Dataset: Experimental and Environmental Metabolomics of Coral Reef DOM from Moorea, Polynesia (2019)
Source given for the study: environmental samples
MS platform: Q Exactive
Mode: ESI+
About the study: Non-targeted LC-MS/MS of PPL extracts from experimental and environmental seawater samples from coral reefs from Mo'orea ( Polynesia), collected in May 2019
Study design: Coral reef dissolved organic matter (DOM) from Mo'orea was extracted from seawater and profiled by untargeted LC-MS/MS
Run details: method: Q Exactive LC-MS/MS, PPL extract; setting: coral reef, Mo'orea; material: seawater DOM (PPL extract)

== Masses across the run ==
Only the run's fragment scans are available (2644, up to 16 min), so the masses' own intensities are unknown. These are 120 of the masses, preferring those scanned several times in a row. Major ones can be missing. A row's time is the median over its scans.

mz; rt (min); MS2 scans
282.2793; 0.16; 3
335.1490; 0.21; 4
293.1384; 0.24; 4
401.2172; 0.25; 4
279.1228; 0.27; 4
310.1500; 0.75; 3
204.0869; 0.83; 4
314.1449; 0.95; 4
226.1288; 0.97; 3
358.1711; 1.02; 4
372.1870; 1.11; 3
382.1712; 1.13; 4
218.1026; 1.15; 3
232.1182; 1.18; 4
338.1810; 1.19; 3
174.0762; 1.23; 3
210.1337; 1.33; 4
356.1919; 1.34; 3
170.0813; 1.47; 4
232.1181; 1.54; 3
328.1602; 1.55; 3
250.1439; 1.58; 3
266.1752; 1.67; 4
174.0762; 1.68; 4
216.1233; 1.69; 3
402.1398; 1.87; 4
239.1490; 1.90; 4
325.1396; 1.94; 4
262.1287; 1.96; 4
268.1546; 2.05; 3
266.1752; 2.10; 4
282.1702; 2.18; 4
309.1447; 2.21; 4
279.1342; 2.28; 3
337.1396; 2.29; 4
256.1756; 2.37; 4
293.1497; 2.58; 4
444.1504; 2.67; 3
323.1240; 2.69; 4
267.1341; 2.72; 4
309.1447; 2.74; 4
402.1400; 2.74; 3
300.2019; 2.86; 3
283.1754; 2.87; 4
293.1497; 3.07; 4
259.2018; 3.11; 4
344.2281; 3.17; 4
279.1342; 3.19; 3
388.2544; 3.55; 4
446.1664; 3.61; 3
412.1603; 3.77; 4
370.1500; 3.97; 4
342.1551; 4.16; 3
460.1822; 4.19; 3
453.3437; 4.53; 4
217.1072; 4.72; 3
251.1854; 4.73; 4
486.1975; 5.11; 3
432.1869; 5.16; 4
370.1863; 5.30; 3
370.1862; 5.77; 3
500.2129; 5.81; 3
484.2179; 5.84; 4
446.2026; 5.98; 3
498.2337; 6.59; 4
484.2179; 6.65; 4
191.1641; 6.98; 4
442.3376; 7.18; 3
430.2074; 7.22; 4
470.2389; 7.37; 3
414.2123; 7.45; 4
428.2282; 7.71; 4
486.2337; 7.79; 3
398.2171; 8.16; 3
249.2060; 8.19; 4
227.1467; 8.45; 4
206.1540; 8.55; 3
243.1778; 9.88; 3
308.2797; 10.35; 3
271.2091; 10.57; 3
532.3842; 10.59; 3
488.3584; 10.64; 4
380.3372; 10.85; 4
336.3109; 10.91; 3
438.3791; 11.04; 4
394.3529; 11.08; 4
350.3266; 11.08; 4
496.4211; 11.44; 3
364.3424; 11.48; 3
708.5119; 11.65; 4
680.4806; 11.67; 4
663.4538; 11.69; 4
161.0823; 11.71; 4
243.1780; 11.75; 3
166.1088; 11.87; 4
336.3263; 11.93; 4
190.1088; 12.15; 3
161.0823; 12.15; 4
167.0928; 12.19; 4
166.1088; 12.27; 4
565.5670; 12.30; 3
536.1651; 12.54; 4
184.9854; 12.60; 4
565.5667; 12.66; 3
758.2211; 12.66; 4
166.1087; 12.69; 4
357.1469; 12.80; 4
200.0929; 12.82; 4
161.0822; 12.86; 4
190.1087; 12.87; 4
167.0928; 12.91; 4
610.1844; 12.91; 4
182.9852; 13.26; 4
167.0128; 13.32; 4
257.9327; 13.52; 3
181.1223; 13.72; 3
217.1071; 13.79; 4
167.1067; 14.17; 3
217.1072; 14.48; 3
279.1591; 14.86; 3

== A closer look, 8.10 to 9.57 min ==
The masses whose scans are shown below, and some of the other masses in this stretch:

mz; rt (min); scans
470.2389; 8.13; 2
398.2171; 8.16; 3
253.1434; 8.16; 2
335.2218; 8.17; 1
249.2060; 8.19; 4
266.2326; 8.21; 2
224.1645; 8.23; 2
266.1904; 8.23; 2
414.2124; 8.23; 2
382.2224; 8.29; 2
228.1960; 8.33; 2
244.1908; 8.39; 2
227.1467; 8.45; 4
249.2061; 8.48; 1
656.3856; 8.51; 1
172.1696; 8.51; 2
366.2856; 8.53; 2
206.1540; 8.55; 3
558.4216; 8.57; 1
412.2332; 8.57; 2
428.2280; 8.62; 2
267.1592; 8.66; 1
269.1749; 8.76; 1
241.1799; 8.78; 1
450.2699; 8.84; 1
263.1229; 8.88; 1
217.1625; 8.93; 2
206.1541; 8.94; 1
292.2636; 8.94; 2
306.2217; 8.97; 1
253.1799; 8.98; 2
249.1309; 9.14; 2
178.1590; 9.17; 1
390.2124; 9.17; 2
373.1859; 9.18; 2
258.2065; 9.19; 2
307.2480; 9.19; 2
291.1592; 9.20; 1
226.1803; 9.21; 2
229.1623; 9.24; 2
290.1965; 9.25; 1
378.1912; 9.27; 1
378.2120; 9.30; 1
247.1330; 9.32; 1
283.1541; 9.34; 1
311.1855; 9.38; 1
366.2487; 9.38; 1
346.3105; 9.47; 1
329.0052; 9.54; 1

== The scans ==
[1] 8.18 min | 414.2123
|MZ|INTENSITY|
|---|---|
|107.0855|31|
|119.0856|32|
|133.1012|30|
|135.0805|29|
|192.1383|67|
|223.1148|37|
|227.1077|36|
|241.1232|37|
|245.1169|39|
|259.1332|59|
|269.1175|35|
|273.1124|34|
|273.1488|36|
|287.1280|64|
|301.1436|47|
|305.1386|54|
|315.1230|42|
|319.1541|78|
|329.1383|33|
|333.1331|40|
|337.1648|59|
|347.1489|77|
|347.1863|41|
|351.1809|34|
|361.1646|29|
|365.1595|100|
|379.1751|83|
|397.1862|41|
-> The ion is C20H32NO8+.
Peak assignments: 107.0855: C8H11+ | 119.0856: C9H11+ | 133.1012: C10H13+ | 135.0805: C9H11O+ | 192.1383: C12H18NO+ | 227.1077: C15H15O2+ | 269.1175: C17H17O3+ | 273.1488: C17H21O3+ | 287.1280: C17H19O4+ | 301.1436: C18H21O4+ | 305.1386: C17H21O5+ | 315.1230: C18H19O5+ | 319.1541: C18H23O5+ | 329.1383: C19H21O5+ | 333.1331: C18H21O6+ | 337.1648: C18H25O6+ loss of C2H7NO2 | 347.1489: C19H23O6+ | 351.1809: C19H27O6+ loss of CH5NO2 | 361.1646: C20H25O6+ loss of 2 H2O + NH3 | 365.1595: C19H25O7+ | 379.1751: C20H27O7+ loss of H2O + NH3 | 397.1862: C20H29O8+ loss of NH3

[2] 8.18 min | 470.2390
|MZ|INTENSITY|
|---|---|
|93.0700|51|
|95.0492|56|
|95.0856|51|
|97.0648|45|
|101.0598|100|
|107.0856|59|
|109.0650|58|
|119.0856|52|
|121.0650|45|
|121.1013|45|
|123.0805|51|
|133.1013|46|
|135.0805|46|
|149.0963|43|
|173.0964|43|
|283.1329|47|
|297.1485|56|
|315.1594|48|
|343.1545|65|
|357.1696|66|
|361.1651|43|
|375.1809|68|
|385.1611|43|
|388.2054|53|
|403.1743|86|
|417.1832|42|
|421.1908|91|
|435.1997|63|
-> The ion is C23H36NO9+.
Peak assignments: 93.0700: C7H9+ | 95.0492: C6H7O+ | 95.0856: C7H11+ | 97.0648: C6H9O+ | 101.0598: C5H9O2+ | 107.0856: C8H11+ | 109.0650: C7H9O+ | 119.0856: C9H11+ | 121.0650: C8H9O+ | 121.1013: C9H13+ | 123.0805: C8H11O+ | 133.1013: C10H13+ | 135.0805: C9H11O+ | 149.0963: C10H13O+ | 173.0964: C12H13O+ | 343.1545: C20H23O5+ | 357.1696: C21H25O5+ | 361.1651: C20H25O6+ | 375.1809: C21H27O6+ | 403.1743: C22H27O7+

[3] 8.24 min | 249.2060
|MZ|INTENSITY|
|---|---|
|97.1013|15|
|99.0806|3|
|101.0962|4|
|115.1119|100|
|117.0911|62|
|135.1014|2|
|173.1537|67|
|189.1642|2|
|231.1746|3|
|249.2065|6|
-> The ion is C13H29O4+.
Peak assignments: 97.1013: C7H13+ | 101.0962: C6H13O+ loss of C7H16O3 | 115.1119: C7H15O+ loss of C6H14O3 | 117.0911: C6H13O2+ loss of C7H16O2 | 173.1537: C10H21O2+ loss of C3H8O2 | 249.2065: C13H29O4+ (precursor)

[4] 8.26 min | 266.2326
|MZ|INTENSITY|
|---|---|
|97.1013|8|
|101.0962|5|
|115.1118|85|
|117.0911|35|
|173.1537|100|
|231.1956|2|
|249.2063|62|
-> [M+NH4]+ of C13H28O4, probably Tri(propylene glycol) butyl ether, CCCCOCC(C)OCC(C)OCC(C)O. Class: Organooxygen compounds.
Peak assignments: 97.1013: C7H13+ | 101.0962: C6H13O+ | 115.1118: C7H15O+ (*C(C)COCCCC) | 117.0911: C6H13O2+ (*CC(C)OCC(C)O) | 173.1537: C10H21O2+ (*C(C)COC(C)COCCCC) | 249.2063: C13H29O4+ loss of NH3
Structure candidates for C13H28O4 [M+NH4]+, most likely first: Tri(propylene glycol) butyl ether, CCCCOCC(C)OCC(C)OCC(C)O: 71% | 3-[3-(3-butoxypropoxy)propoxy]propan-1-ol, CCCCOCCCOCCCOCCCO: 8% | not listed: 21%

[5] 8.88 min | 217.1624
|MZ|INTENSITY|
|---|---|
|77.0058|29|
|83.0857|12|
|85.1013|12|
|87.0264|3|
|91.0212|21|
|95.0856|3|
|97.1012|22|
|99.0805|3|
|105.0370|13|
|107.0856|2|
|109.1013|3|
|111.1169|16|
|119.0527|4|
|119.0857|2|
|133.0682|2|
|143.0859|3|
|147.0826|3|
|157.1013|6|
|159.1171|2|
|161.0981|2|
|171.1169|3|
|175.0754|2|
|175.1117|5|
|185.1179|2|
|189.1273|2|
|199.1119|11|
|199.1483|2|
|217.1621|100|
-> Likely formula C12H24OS ([M+H]+, ion C12H25OS+). This scan alone may not settle the call.
Peak assignments: 77.0058: C2H5OS+ loss of C10H20 | 83.0857: C6H11+ loss of C6H14OS | 85.1013: C6H13+ loss of C6H12OS | 87.0264: C4H7S+ loss of C8H18O | 91.0212: C3H7OS+ loss of C9H18 | 95.0856: C7H11+ | 97.1012: C7H13+ loss of C5H12OS | 99.0805: C6H11O+ loss of C6H14S | 105.0370: C4H9OS+ loss of C8H16 | 107.0856: C8H11+ | 109.1013: C8H13+ | 111.1169: C8H15+ loss of C4H10OS | 119.0527: C5H11OS+ loss of C7H14 | 133.0682: C6H13OS+ loss of C6H12 | 217.1621: C12H25OS+ (precursor)

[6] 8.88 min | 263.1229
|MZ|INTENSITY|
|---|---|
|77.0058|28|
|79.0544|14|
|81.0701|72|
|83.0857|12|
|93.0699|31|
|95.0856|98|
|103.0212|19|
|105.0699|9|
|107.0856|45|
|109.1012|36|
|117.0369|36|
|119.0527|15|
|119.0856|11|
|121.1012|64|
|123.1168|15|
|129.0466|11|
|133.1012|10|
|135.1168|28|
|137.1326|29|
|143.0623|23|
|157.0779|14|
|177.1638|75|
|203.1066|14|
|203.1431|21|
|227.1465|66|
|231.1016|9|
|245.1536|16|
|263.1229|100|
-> Best ion formula, uncertain: C13H24ClOS+.
Peak assignments: 77.0058: C2H5OS+ loss of C11H19Cl | 79.0544: C6H7+ | 81.0701: C6H9+ loss of C7H15ClOS | 83.0857: C6H11+ loss of C7H13ClOS | 93.0699: C7H9+ | 95.0856: C7H11+ loss of C6H13ClOS | 103.0212: C4H7OS+ loss of C9H17Cl | 105.0699: C8H9+ | 107.0856: C8H11+ | 109.1012: C8H13+ loss of C5H11ClOS | 117.0369: C5H9OS+ loss of C8H15Cl | 119.0527: C5H11OS+ loss of C8H13Cl | 119.0856: C9H11+ | 121.1012: C9H13+ | 123.1168: C9H15+ loss of C4H9ClOS | 129.0466: C7H10Cl+ loss of C6H14OS | 133.1012: C10H13+ | 135.1168: C10H15+ | 137.1326: C10H17+ loss of C3H7ClOS | 143.0623: C8H12Cl+ loss of C5H12OS | 157.0779: C9H14Cl+ loss of C4H10OS | 177.1638: C13H21+ | 227.1465: C13H23OS+ loss of HCl | 263.1229: C13H24ClOS+ (precursor)

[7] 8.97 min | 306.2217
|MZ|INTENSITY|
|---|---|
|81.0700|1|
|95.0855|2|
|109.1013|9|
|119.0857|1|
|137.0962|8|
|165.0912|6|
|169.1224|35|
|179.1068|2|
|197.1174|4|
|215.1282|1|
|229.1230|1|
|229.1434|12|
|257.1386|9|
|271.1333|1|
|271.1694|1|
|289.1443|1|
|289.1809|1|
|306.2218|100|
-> By mass alone: 109.1013 C8H13+, 95.0855 C7H11+.

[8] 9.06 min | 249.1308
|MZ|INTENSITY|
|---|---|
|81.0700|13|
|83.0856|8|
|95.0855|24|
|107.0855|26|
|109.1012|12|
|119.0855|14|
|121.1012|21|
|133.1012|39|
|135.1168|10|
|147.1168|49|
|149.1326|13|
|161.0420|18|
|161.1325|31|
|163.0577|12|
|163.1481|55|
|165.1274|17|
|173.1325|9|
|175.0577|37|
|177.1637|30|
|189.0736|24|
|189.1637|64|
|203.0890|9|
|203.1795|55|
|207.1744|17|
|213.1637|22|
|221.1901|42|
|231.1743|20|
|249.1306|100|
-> Best ion formula, uncertain: C15H21OS+. This scan alone may not settle the call.
Peak assignments: 81.0700: C6H9+ loss of C9H12OS | 83.0856: C6H11+ loss of C9H10OS | 95.0855: C7H11+ loss of C8H10OS | 107.0855: C8H11+ loss of C7H10OS | 109.1012: C8H13+ loss of C7H8OS | 119.0855: C9H11+ loss of C6H10OS | 121.1012: C9H13+ loss of C6H8OS | 133.1012: C10H13+ loss of C5H8OS | 135.1168: C10H15+ loss of C5H6OS | 147.1168: C11H15+ loss of C4H6OS | 149.1326: C11H17+ loss of C4H4OS | 161.0420: C10H9S+ loss of C5H12O | 161.1325: C12H17+ loss of C3H4OS | 163.0577: C10H11S+ loss of C5H10O | 163.1481: C12H19+ loss of C3H2OS | 165.1274: C11H17O+ loss of C4H4S | 173.1325: C13H17+ loss of C2H4OS | 175.0577: C11H11S+ loss of C4H10O | 177.1637: C13H21+ loss of C2OS | 189.0736: C12H13S+ loss of C3H8O | 189.1637: C14H21+ loss of COS | 203.0890: C13H15S+ loss of C2H6O | 249.1306: C15H21OS+ (precursor)

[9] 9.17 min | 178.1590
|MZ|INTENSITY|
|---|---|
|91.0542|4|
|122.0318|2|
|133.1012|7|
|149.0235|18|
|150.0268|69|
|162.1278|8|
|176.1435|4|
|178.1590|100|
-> The ion is C12H20N+.

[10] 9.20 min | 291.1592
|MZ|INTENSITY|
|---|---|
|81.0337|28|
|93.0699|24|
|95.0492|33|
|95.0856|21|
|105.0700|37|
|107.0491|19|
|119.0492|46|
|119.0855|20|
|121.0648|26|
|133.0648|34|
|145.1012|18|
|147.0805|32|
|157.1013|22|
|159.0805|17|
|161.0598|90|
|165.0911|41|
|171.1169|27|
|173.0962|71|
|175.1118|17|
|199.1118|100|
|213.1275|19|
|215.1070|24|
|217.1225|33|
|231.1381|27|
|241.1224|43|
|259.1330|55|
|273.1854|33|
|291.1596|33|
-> The ion is C17H23O4+.
Peak assignments: 81.0337: C5H5O+ | 93.0699: C7H9+ loss of C10H14O4 | 95.0492: C6H7O+ loss of C11H16O3 | 95.0856: C7H11+ loss of C10H12O4 | 105.0700: C8H9+ loss of C9H14O4 | 107.0491: C7H7O+ loss of C10H16O3 | 119.0492: C8H7O+ loss of C9H16O3 | 119.0855: C9H11+ loss of C8H12O4 | 121.0648: C8H9O+ loss of C9H14O3 | 133.0648: C9H9O+ loss of C8H14O3 | 145.1012: C11H13+ loss of C6H10O4 | 147.0805: C10H11O+ loss of C7H12O3 | 157.1013: C12H13+ loss of C5H10O4 | 159.0805: C11H11O+ loss of C6H12O3 | 161.0598: C10H9O2+ loss of C7H14O2 | 165.0911: C10H13O2+ loss of C7H10O2 | 171.1169: C13H15+ loss of C4H8O4 | 173.0962: C12H13O+ loss of C5H10O3 | 175.1118: C12H15O+ loss of C5H8O3 | 199.1118: C14H15O+ loss of C3H8O3 | 213.1275: C15H17O+ loss of C2H6O3 | 215.1070: C14H15O2+ loss of C3H8O2 | 217.1225: C14H17O2+ loss of C3H6O2 | 231.1381: C15H19O2+ loss of C2H4O2 | 241.1224: C16H17O2+ | 259.1330: C16H19O3+ loss of CH4O | 291.1596: C17H23O4+ (precursor)

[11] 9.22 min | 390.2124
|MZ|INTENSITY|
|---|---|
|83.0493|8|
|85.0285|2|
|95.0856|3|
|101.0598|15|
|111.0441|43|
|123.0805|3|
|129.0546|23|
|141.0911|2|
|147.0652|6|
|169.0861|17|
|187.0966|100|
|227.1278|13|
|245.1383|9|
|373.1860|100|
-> The ion is C18H32NO8+. Class: Carboxylic acids and derivatives.
Peak assignments: 83.0493: C5H7O+ | 101.0598: C5H9O2+ | 111.0441: C6H7O2+ | 129.0546: C6H9O3+ | 147.0652: C6H11O4+ | 169.0861: C9H13O3+ | 187.0966: C9H15O4+ | 227.1278: C12H19O4+ loss of C6H13NO4 | 245.1383: C12H21O5+ loss of C6H11NO3 | 373.1860: C18H29O8+ loss of NH3

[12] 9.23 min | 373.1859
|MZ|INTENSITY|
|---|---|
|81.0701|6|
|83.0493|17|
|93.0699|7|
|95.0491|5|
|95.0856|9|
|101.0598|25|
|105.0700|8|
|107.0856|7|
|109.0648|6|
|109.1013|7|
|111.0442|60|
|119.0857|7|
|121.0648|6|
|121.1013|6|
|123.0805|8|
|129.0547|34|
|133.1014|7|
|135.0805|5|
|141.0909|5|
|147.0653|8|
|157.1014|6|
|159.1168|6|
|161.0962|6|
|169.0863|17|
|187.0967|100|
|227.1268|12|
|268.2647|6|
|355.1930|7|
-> The ion is C18H29O8+.
Peak assignments: 81.0701: C6H9+ | 83.0493: C5H7O+ | 93.0699: C7H9+ | 95.0491: C6H7O+ | 95.0856: C7H11+ | 101.0598: C5H9O2+ | 105.0700: C8H9+ | 107.0856: C8H11+ | 109.0648: C7H9O+ | 109.1013: C8H13+ | 111.0442: C6H7O2+ | 119.0857: C9H11+ | 121.0648: C8H9O+ | 121.1013: C9H13+ | 123.0805: C8H11O+ | 129.0547: C6H9O3+ | 133.1014: C10H13+ | 135.0805: C9H11O+ | 141.0909: C8H13O2+ | 147.0653: C6H11O4+ | 157.1014: C12H13+ | 159.1168: C12H15+ | 161.0962: C11H13O+ | 169.0863: C9H13O3+ | 187.0967: C9H15O4+ loss of C9H14O4

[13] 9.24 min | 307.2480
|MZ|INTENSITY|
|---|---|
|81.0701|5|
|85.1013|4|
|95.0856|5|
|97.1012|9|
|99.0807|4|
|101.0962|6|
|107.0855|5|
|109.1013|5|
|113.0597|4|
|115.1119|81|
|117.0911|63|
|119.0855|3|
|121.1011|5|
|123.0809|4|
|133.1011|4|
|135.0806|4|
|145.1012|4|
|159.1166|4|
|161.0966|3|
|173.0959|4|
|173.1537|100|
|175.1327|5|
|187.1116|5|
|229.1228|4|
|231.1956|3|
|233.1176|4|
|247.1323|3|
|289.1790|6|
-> Likely formula C16H34O5 ([M+H]+, ion C16H35O5+). Class: Organooxygen compounds.
Peak assignments: 81.0701: C6H9+ | 95.0856: C7H11+ | 97.1012: C7H13+ | 101.0962: C6H13O+ | 107.0855: C8H11+ | 109.1013: C8H13+ | 115.1119: C7H15O+ loss of C9H20O4 | 117.0911: C6H13O2+ loss of C10H22O3 | 121.1011: C9H13+ | 133.1011: C10H13+ | 135.0806: C9H11O+ | 159.1166: C12H15+ | 173.1537: C10H21O2+ loss of C6H14O3 | 175.1327: C9H19O3+ loss of C7H16O2

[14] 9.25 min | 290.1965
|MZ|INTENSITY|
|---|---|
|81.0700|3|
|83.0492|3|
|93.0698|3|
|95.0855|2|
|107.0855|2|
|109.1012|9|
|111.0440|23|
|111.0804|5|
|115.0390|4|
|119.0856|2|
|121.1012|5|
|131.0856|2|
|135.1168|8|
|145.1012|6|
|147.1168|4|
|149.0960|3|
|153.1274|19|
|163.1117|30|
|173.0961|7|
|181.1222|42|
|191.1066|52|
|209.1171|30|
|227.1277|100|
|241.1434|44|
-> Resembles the [M+NH4]+ spectrum of 4-Oxododecanedioic acid (O=C(O)CCCCCCCC(=O)CCC(=O)O, m/z 262.1649); the precursor differs by +C2H4. Formula C14H24O5, [M+NH4]+. The formula is firmer than the structure.
Peak assignments: 83.0492: C5H7O+ | 93.0698: C7H9+ | 95.0855: C7H11+ loss of C7H17NO5 | 107.0855: C8H11+ | 109.1012: C8H13+ loss of C6H15NO5 | 111.0440: C6H7O2+ | 111.0804: C7H11O+ loss of C7H17NO4 | 119.0856: C9H11+ | 121.1012: C9H13+ | 135.1168: C10H15+ | 145.1012: C11H13+ | 147.1168: C11H15+ | 149.0960: C10H13O+ | 153.1274: C10H17O+ loss of C4H11NO4 | 163.1117: C11H15O+ | 173.0961: C12H13O+ | 181.1222: C11H17O2+ | 191.1066: C12H15O2+ | 209.1171: C12H17O3+ | 227.1277: C12H19O4+

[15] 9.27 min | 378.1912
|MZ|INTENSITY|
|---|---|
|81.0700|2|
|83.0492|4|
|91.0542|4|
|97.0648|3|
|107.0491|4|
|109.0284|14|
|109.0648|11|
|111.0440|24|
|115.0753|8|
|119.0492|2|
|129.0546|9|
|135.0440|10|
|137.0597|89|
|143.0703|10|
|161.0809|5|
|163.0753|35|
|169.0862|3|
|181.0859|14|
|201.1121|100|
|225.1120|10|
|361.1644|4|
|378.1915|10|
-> The ion is C20H28NO6+. Class: Organooxygen compounds.
Peak assignments: 109.0284: C6H5O2+ | 109.0648: C7H9O+ | 111.0440: C6H7O2+ | 115.0753: C6H11O2+ | 129.0546: C6H9O3+ | 135.0440: C8H7O2+ | 137.0597: C8H9O2+ | 143.0703: C7H11O3+ | 161.0809: C7H13O4+ | 163.0753: C10H11O2+ | 181.0859: C10H13O3+ loss of C10H15NO3 | 201.1121: C10H17O4+ loss of C10H11NO2 | 225.1120: C12H17O4+ loss of C8H11NO2 | 361.1644: C20H25O6+ loss of NH3 | 378.1915: C20H28NO6+ (precursor)

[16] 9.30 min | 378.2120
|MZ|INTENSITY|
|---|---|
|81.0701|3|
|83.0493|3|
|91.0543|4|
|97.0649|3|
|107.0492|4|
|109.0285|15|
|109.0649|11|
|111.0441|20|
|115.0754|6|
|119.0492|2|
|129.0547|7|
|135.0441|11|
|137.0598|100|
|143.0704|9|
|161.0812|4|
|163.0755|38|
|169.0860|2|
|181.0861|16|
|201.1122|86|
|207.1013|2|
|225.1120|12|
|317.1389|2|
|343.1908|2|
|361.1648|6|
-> Likely formula C17H28O8 ([M+NH4]+, ion C17H32NO8+). This scan alone may not settle the call.
Peak assignments: 91.0543: C7H7+ | 107.0492: C7H7O+ | 109.0285: C6H5O2+ | 109.0649: C7H9O+ | 111.0441: C6H7O2+ | 115.0754: C6H11O2+ | 129.0547: C6H9O3+ | 135.0441: C8H7O2+ | 137.0598: C8H9O2+ | 143.0704: C7H11O3+ | 161.0812: C7H13O4+ | 163.0755: C10H11O2+ | 181.0861: C10H13O3+ | 201.1122: C10H17O4+ loss of C7H15NO4

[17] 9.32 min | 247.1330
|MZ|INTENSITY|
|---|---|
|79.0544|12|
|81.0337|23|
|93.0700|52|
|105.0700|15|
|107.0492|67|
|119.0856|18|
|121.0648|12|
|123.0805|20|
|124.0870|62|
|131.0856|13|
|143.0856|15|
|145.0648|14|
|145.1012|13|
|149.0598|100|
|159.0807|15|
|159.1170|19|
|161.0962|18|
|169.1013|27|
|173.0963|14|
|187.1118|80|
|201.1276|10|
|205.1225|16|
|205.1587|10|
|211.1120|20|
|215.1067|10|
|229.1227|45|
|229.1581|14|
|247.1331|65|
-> The ion is C15H19O3+.
Peak assignments: 79.0544: C6H7+ loss of C9H12O3 | 81.0337: C5H5O+ loss of C10H14O2 | 93.0700: C7H9+ loss of C8H10O3 | 105.0700: C8H9+ loss of C7H10O3 | 107.0492: C7H7O+ loss of C8H12O2 | 119.0856: C9H11+ loss of C6H8O3 | 121.0648: C8H9O+ loss of C7H10O2 | 123.0805: C8H11O+ loss of C7H8O2 | 131.0856: C10H11+ loss of C5H8O3 | 143.0856: C11H11+ loss of C4H8O3 | 145.0648: C10H9O+ loss of C5H10O2 | 145.1012: C11H13+ loss of C4H6O3 | 149.0598: C9H9O2+ loss of C6H10O | 159.0807: C11H11O+ loss of C4H8O2 | 159.1170: C12H15+ loss of C3H4O3 | 161.0962: C11H13O+ loss of C4H6O2 | 169.1013: C13H13+ loss of C2H6O3 | 173.0963: C12H13O+ loss of C3H6O2 | 187.1118: C13H15O+ loss of C2H4O2 | 201.1276: C14H17O+ loss of CH2O2 | 205.1225: C13H17O2+ loss of C2H2O | 211.1120: C15H15O+ loss of 2 H2O | 215.1067: C14H15O2+ loss of CH4O | 229.1227: C15H17O2+ loss of H2O | 247.1331: C15H19O3+ (precursor)

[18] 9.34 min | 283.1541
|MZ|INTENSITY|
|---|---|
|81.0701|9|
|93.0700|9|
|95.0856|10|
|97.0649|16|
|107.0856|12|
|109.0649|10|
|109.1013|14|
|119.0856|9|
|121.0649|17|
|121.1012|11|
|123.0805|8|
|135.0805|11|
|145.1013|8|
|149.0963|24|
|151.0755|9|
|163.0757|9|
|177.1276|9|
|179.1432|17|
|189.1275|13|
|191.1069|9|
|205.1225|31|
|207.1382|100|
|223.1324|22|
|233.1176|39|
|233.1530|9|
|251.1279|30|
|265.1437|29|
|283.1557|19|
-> The ion is C15H23O5+.
Peak assignments: 81.0701: C6H9+ | 93.0700: C7H9+ loss of C8H14O5 | 95.0856: C7H11+ loss of C8H12O5 | 97.0649: C6H9O+ loss of C9H14O4 | 107.0856: C8H11+ loss of C7H12O5 | 109.0649: C7H9O+ loss of C8H14O4 | 109.1013: C8H13+ loss of C7H10O5 | 119.0856: C9H11+ loss of C6H12O5 | 121.0649: C8H9O+ loss of C7H14O4 | 121.1012: C9H13+ loss of C6H10O5 | 123.0805: C8H11O+ loss of C7H12O4 | 135.0805: C9H11O+ loss of C6H12O4 | 145.1013: C11H13+ loss of C4H10O5 | 149.0963: C10H13O+ loss of C5H10O4 | 151.0755: C9H11O2+ loss of C6H12O3 | 163.0757: C10H11O2+ loss of C5H12O3 | 177.1276: C12H17O+ loss of C3H6O4 | 179.1432: C12H19O+ loss of C3H4O4 | 189.1275: C13H17O+ loss of C2H6O4 | 191.1069: C12H15O2+ loss of C3H8O3 | 205.1225: C13H17O2+ loss of C2H6O3 | 207.1382: C13H19O2+ loss of C2H4O3 | 223.1324: C13H19O3+ loss of C2H4O2 | 233.1176: C14H17O3+ | 251.1279: C14H19O4+ loss of CH4O | 265.1437: C15H21O4+ loss of H2O | 283.1557: C15H23O5+ (precursor)

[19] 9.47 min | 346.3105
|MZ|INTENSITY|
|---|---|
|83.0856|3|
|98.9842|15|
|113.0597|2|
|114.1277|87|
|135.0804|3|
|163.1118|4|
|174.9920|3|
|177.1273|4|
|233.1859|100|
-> Likely formula C23H39NO ([M+H]+, ion C23H40NO+).

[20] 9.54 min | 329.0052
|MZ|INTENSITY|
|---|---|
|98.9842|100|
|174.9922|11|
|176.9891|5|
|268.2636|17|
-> Best ion formula, uncertain: C9H19Cl3O4P+. The selected precursor is its M+2 isotope peak.

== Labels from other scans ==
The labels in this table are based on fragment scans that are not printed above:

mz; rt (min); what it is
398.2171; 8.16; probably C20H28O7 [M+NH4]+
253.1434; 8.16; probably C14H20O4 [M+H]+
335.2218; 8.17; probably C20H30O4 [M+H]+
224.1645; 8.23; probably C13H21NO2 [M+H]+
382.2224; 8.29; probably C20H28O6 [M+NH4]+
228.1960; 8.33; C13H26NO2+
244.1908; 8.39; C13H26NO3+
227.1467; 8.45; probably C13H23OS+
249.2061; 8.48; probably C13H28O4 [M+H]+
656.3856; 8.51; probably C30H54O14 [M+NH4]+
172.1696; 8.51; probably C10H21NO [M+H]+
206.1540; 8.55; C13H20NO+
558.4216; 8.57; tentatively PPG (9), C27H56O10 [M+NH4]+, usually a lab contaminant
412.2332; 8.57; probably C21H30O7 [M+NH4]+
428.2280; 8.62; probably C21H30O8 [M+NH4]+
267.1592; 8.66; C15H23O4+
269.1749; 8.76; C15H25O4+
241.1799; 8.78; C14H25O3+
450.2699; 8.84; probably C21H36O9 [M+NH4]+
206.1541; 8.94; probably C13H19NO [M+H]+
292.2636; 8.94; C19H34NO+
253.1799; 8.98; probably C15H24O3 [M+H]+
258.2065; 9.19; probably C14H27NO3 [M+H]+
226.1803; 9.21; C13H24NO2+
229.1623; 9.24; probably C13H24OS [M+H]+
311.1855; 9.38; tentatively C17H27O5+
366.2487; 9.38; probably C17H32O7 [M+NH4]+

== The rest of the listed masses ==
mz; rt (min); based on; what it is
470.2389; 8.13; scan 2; C23H36NO9+
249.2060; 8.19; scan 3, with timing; probably [M+H]+ of the molecule that gives 266.2326 (likely Tri(propylene glycol) butyl ether), usually a lab contaminant
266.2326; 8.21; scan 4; likely Tri(propylene glycol) butyl ether, C13H28O4 [M+NH4]+, usually a lab contaminant
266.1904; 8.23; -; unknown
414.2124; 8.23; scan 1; C20H32NO8+
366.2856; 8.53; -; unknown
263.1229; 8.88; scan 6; tentatively C13H24ClOS+
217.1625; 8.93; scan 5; probably C12H24OS [M+H]+
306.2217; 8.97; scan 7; unknown
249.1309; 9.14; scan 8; tentatively C15H21OS+
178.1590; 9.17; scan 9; probably C12H20N+
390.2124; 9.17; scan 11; C18H32NO8+
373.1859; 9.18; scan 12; C18H29O8+
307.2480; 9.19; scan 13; probably C16H34O5 [M+H]+
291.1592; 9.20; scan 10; C17H23O4+
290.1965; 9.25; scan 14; probably C14H24O5 [M+NH4]+
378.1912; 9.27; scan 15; C20H28NO6+
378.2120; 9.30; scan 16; probably C17H28O8 [M+NH4]+
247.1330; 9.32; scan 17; C15H19O3+
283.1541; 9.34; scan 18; C15H23O5+
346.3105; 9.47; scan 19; probably C23H39NO [M+H]+
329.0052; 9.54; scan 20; perhaps an isotope peak of C9H19Cl3O4P+

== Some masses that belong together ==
- At 8.21 min, 2 masses probably come from one molecule, likely Tri(propylene glycol) butyl ether (C13H28O4), usually a lab contaminant: 266.2326 [M+NH4]+ and 249.2060 [M+H]+.